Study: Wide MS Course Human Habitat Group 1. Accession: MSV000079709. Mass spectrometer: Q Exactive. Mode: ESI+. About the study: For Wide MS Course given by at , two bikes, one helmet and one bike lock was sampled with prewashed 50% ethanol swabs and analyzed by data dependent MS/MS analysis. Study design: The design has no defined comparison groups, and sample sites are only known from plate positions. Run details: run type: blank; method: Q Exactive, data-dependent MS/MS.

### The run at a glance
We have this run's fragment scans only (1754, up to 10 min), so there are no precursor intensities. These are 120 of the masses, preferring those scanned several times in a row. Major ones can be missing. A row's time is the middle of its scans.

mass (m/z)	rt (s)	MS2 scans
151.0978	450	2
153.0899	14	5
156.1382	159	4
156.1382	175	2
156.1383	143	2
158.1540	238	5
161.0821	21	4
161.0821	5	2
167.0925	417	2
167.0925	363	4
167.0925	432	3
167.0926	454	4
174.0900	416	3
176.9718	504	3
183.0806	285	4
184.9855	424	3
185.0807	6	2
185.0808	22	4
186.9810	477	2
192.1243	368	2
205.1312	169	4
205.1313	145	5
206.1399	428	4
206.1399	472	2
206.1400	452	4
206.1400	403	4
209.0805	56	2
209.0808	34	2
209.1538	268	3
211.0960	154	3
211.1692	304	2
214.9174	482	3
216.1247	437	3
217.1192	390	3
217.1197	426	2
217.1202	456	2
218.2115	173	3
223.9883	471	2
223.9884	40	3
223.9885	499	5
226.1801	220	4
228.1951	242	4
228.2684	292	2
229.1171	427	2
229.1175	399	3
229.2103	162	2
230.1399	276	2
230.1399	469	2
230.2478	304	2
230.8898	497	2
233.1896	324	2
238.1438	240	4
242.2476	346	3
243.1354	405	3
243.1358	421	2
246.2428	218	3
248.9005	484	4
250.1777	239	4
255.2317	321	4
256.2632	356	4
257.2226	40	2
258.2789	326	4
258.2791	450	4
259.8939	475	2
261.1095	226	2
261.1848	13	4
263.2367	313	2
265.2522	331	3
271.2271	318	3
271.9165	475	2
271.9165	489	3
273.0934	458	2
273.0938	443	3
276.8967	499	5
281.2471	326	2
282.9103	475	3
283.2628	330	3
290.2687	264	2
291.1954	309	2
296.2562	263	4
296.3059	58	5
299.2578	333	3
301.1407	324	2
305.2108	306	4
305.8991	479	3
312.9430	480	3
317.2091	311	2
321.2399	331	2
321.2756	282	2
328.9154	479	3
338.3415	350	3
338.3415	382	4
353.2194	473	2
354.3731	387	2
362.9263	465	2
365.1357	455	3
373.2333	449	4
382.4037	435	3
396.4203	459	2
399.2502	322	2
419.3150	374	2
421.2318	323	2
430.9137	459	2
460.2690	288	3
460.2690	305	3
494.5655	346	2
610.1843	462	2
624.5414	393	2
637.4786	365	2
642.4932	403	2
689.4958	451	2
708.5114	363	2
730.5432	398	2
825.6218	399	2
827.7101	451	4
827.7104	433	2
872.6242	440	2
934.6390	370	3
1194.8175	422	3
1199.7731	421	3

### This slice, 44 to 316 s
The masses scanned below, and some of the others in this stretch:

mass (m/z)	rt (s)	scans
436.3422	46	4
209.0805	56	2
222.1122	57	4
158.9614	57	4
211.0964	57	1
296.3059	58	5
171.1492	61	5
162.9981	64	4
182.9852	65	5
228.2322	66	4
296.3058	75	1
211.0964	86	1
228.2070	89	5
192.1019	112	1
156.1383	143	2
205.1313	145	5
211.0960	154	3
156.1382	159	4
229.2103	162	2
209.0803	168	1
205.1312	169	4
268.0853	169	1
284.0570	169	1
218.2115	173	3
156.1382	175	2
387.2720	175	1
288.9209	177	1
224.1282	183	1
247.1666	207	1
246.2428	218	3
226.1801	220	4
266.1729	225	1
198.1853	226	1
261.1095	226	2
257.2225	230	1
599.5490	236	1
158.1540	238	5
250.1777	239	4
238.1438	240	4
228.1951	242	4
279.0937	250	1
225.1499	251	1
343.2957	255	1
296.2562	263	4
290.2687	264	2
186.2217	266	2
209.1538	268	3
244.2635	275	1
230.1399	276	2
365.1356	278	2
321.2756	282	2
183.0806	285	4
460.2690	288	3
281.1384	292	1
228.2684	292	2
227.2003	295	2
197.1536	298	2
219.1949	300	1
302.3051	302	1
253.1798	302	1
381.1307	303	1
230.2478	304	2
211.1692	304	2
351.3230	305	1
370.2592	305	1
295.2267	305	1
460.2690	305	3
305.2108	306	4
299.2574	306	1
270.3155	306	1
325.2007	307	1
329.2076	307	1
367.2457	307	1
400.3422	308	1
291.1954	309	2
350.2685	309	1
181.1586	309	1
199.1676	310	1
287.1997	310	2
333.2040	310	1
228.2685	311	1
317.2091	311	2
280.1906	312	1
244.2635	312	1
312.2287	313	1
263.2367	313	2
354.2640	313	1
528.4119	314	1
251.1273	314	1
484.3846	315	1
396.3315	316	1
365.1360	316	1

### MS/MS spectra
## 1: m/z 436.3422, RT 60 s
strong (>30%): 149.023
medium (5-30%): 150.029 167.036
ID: Likely formula C26H42O4 ([M+NH4]+, ion C26H46NO4+). Likely class: Benzene and substituted derivatives.
Candidates for C26H42O4 [M+NH4]+, with the chance of each:
  Dinonyl phthalate, CCCCCCCCCOC(=O)c1ccccc1C(=O)OCCCCCCCCC: 10%
  dinonan-2-yl benzene-1,3-dicarboxylate, CCCCCCCC(C)OC(=O)c1cccc(C(=O)OC(C)CCCCCCC)c1: 3%
  Di(2,6-dimethyl-4-heptyl) phthalate, CC(C)CC(CC(C)C)OC(=O)c1ccccc1C(=O)OC(CC(C)C)CC(C)C: 3%
  not listed: 84%
Fragment ions:
  149.023: C8H5O3+

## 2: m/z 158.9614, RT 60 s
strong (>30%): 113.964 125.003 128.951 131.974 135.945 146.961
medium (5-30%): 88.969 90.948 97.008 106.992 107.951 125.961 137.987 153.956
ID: Likely salt cluster ion.

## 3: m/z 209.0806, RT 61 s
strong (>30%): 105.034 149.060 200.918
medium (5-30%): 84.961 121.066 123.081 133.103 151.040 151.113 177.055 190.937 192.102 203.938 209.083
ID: Likely formula C11H12O4 ([M+H]+, ion C11H13O4+).
Fragment ions:
  209.083: C11H13O4+ (precursor)
  177.055: C10H9O3+ loss of CH4O
  149.060: C9H9O2+ loss of C2H4O2
  123.081: C8H11O+ loss of C3H2O3
  105.034: C7H5O+

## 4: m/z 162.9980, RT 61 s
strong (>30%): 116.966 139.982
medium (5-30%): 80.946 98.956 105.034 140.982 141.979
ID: Likely inorganic or metal-containing ion.

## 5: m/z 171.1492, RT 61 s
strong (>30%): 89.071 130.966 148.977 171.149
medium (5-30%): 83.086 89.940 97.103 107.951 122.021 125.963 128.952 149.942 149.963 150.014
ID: Ion formula probably C9H19N2O+. This spectrum alone may not be enough to confirm it. Much of the strong signal is not assigned to this ion.

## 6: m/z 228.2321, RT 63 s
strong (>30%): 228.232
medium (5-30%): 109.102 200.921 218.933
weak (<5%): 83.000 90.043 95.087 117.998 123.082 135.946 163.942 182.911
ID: Likely inorganic or metal-containing ion. This scan alone may not settle the call.

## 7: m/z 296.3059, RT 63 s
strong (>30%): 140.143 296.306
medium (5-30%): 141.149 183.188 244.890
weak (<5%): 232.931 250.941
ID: Ion formula C18H38N3+; adduct and structure open.
Fragment ions:
  296.306: C18H38N3+ (precursor)
  140.143: C9H18N+

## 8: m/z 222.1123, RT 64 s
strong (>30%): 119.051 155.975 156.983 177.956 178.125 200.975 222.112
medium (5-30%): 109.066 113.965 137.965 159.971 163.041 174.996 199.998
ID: Ion formula probably C12H16NO3+. This scan alone may not settle the call. Much of the strong signal is not assigned to this ion.

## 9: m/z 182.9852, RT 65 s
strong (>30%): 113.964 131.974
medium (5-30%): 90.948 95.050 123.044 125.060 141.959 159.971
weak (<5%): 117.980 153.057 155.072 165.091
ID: Likely inorganic or metal-containing ion.

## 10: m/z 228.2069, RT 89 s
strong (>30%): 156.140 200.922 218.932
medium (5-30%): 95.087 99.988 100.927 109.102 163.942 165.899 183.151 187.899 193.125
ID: Ion formula probably C12H26N3O+. This spectrum alone may not be enough to confirm it.

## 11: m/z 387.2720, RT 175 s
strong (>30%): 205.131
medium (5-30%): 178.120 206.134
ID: Ion formula C20H36N4NaO2+; adduct and structure open.
Fragment ions:
  205.131: C10H18N2NaO+
  178.120: C9H17NNaO+

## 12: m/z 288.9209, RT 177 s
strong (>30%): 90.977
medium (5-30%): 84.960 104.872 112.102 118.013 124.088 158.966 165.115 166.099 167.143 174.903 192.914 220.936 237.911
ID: Likely inorganic or metal-containing ion.

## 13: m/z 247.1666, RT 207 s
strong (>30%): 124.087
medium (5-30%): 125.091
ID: Ion formula probably C12H19N6+.
Fragment ions:
  124.087: C6H10N3+

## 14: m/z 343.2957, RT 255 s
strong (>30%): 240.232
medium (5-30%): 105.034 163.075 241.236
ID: Ion formula C19H39N2O3+; adduct and structure open. Likely class: Carboxylic acids and derivatives.
Fragment ions:
  240.232: C15H30NO+
  163.075: C10H11O2+
  105.034: C7H5O+

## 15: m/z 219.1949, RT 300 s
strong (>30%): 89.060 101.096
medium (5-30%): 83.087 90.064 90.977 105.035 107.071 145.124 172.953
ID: Ion formula C12H27O3+; adduct and structure open. This ion alone may not settle the call.
Fragment ions:
  107.071: C4H11O3+
  101.096: C6H13O+
  83.087: C6H11+

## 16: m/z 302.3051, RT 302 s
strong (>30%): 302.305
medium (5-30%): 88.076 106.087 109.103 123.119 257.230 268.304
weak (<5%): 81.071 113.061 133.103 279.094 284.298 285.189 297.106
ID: Ion formula C18H40NO2+; adduct and structure open.

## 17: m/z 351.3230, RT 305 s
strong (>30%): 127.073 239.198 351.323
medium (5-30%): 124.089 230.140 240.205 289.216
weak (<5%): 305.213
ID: No annotation.

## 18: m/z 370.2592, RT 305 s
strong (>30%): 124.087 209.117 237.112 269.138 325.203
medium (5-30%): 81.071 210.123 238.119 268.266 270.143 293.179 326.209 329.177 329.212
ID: Ion formula probably C20H36NO5+.

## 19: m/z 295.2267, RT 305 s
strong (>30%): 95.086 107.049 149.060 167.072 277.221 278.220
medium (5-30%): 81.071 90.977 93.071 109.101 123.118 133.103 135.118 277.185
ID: Ion formula C18H31O3+; adduct and structure open.

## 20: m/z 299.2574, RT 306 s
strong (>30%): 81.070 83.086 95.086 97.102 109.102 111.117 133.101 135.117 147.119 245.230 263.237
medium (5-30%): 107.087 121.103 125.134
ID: Likely formula C18H34O3 ([M+H]+, ion C18H35O3+).
Candidates for C18H34O3 [M+H]+, with the chance of each:
  FA 18:1+1O, CCCCCCCCC1OC1CCCCCCCC(=O)O: 31%
  10-Oxooctadecanoic acid, CCCCCCCCC(=O)CCCCCCCCC(=O)O: 5%
  12-Oxooctadecanoic acid, CCCCCCC(=O)CCCCCCCCCCC(=O)O: 4%
  not listed: 60%
Fragment ions:
  263.237: C18H31O+ loss of 2 H2O
  135.117: C10H15+
  133.101: C10H13+
  111.117: C8H15+
  109.102: C8H13+
  97.102: C7H13+
  95.086: C7H11+
  83.086: C6H11+
  81.070: C6H9+

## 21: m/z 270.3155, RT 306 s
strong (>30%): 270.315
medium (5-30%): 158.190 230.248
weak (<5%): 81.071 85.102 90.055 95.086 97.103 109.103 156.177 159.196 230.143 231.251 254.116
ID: Ion formula probably C18H40N+.

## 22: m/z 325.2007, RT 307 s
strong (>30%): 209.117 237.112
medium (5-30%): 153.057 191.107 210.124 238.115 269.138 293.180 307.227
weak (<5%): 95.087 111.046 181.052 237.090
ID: Ion formula probably C18H29O5+. This spectrum alone may not be enough to confirm it.
Fragment ions:
  269.138: C14H21O5+ loss of C4H8
  237.112: C13H17O4+ loss of C5H12O
  209.117: C12H17O3+
  191.107: C12H15O2+

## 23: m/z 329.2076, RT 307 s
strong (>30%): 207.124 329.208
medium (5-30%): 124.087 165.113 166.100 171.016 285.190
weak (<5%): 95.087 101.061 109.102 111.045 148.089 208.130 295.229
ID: Ion formula probably C19H30NaO3+. This ion alone may not settle the call.

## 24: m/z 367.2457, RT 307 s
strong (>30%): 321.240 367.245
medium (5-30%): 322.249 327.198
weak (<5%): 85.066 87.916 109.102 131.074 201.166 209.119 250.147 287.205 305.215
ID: [M+Na]+ of C19H36O5; probably bempedoic acid, CC(C)(CCCCCC(O)CCCCCC(C)(C)C(=O)O)C(=O)O or a near isomer.
Fragment ions:
  367.245: C19H36NaO5+ (precursor)
  321.240: C18H34NaO3+ loss of CH2O2
  109.102: C8H13+
  85.066: C5H9O+

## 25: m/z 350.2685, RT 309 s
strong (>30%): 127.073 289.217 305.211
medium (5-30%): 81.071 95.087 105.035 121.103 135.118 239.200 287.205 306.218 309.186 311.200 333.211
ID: Ion formula probably C21H36NO3+.

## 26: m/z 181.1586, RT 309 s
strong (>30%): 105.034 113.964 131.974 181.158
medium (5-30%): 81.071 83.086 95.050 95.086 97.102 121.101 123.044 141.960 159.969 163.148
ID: Ion formula C12H21O+; adduct and structure open. Much of the strong signal is not assigned to this ion.

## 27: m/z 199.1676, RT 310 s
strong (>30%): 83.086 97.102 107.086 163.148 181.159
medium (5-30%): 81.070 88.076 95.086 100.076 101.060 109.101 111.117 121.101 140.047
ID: Likely formula C12H22O2 ([M+H]+, ion C12H23O2+).
Fragment ions:
  181.159: C12H21O+ loss of H2O
  163.148: C12H19+ loss of 2 H2O
  121.101: C9H13+
  111.117: C8H15+ loss of C4H8O2
  109.101: C8H13+ loss of C4H10O2
  107.086: C8H11+
  101.060: C5H9O2+ loss of C7H14
  97.102: C7H13+
  95.086: C7H11+
  83.086: C6H11+
  81.070: C6H9+

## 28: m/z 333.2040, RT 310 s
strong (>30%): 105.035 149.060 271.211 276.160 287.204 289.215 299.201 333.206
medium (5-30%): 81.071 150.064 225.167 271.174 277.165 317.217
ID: Likely formula C20H28O4 ([M+H]+, ion C20H29O4+).

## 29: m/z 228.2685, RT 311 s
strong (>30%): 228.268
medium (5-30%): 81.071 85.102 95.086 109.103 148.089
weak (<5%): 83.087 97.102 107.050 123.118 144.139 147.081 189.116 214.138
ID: Ion formula C15H34N+; adduct and structure open.

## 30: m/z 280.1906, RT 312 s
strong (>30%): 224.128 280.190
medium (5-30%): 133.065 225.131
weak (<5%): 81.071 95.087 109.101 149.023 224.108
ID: Ion formula C16H26NO3+; adduct and structure open. This scan alone may not settle the call.
Fragment ions:
  280.190: C16H26NO3+ (precursor)
  224.128: C12H18NO3+ loss of C4H8
  149.023: C8H5O3+
  133.065: C9H9O+
  109.101: C8H13+
  81.071: C6H9+

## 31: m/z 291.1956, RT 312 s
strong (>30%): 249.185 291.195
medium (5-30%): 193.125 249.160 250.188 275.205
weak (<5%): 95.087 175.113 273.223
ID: Ion formula C18H27O3+; adduct and structure open. This scan alone may not settle the call.

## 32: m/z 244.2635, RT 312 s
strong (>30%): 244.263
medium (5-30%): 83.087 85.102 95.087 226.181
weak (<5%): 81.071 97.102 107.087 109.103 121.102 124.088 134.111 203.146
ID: Ion formula probably C15H34NO+.

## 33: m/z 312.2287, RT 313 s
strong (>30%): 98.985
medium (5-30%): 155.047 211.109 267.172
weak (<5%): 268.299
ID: Likely formula C14H31O4P ([M+NH4]+, ion C14H35NO4P+). Likely class: Organic phosphoric acids and derivatives.
Candidates for C14H31O4P [M+NH4]+, with the chance of each:
  dibutyl hexyl phosphate, CCCCCCOP(=O)(OCCCC)OCCCC: 11%
  butyl ethyl octyl phosphate, CCCCCCCCOP(=O)(OCC)OCCCC: 4%
  not listed: 85%
Fragment ions:
  211.109: C8H20O4P+
  155.047: C4H12O4P+
  98.985: H4O4P+

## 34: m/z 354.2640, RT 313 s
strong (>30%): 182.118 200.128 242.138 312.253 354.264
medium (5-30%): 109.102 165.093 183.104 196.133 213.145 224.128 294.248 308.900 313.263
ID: Ion formula C20H36NO4+; adduct and structure open.
Fragment ions:
  354.264: C20H36NO4+ (precursor)
  242.138: C12H20NO4+
  224.128: C12H18NO3+
  200.128: C10H18NO3+
  196.133: C11H18NO2+
  183.104: C13H13N+•
  182.118: C10H16NO2+
  109.102: C8H13+

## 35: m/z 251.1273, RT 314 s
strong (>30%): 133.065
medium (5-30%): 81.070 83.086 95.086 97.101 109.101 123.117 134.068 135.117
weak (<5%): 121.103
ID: Ion formula C14H19O4+; adduct and structure open.
Fragment ions:
  135.117: C10H15+
  133.065: C9H9O+
  123.117: C9H15+
  109.101: C8H13+
  97.101: C7H13+
  95.086: C7H11+
  83.086: C6H11+
  81.070: C6H9+

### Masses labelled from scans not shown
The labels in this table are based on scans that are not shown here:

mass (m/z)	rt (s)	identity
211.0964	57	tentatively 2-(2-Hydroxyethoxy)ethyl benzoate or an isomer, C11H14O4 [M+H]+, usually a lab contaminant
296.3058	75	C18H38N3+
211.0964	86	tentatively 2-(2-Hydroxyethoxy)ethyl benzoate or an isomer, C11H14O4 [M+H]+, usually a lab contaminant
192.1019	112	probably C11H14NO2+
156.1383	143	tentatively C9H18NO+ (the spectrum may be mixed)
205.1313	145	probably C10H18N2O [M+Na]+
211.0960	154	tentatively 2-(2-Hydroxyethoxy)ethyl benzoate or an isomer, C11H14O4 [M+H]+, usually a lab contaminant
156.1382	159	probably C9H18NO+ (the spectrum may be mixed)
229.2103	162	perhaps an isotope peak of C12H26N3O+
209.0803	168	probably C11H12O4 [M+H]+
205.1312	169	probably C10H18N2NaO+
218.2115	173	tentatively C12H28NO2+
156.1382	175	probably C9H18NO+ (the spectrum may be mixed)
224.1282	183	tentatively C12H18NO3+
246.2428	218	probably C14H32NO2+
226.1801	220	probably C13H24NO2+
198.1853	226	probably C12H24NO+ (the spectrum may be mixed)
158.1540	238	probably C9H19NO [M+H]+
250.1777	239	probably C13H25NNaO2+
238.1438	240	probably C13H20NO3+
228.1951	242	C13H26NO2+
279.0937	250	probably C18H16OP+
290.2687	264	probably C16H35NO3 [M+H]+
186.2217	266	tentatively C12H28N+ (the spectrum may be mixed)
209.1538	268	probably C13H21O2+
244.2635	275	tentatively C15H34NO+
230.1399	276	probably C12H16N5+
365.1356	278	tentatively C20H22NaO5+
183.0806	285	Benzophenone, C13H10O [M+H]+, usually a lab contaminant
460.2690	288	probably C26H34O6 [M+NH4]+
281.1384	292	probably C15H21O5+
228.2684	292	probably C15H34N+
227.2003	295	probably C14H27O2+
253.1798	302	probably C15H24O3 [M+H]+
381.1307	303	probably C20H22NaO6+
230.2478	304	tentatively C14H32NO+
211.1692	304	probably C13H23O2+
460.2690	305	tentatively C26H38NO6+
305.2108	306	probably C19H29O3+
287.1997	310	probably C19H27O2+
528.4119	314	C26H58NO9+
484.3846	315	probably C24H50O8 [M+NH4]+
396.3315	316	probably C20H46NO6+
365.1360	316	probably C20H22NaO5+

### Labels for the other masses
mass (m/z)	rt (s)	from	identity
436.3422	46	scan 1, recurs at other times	probably C26H42O4 [M+NH4]+ (perhaps background, or a peak's tail)
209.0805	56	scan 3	probably C11H12O4 [M+H]+
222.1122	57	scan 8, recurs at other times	tentatively C12H16NO3+ (the spectrum may be mixed) (perhaps background, or a peak's tail)
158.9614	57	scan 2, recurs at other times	probably a salt cluster ion (perhaps background, or a peak's tail)
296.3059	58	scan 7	C18H38N3+
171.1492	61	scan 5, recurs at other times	tentatively C9H19N2O+ (the spectrum may be mixed) (perhaps background, or a peak's tail)
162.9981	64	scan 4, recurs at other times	probably an inorganic or metal-containing ion (perhaps background, or a peak's tail)
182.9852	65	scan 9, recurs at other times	probably an inorganic or metal-containing ion (perhaps background, or a peak's tail)
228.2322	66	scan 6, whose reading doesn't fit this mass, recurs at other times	no label (perhaps background, or a peak's tail)
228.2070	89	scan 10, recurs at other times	tentatively C12H26N3O+ (perhaps background, or a peak's tail)
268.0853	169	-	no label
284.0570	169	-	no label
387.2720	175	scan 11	C20H36N4NaO2+
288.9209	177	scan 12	probably an inorganic or metal-containing ion
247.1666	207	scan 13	tentatively C12H19N6+
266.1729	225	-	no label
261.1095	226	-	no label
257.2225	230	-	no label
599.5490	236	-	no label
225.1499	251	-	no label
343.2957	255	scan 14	C19H39N2O3+
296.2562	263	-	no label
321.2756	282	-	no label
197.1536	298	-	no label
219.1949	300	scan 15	probably C12H27O3+
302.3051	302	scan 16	probably C18H40NO2+
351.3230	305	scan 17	no label
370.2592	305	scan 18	tentatively C20H36NO5+
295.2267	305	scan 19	probably C18H31O3+
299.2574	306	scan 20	probably C18H34O3 [M+H]+
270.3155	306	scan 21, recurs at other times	tentatively C18H40N+ (perhaps background, or a peak's tail)
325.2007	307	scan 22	tentatively C18H29O5+
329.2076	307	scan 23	tentatively C19H30NaO3+
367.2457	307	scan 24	likely bempedoic acid or an isomer, C19H36O5 [M+Na]+
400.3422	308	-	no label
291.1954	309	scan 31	probably C18H27O3+
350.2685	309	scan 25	tentatively C21H36NO3+
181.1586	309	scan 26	probably C12H21O+ (the spectrum may be mixed)
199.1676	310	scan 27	probably C12H22O2 [M+H]+
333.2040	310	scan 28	probably C20H28O4 [M+H]+
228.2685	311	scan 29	probably C15H34N+
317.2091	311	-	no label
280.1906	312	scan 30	probably C16H26NO3+
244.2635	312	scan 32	tentatively C15H34NO+
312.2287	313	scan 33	probably C14H31O4P [M+NH4]+
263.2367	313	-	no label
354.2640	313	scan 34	C20H36NO4+
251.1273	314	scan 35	C14H19O4+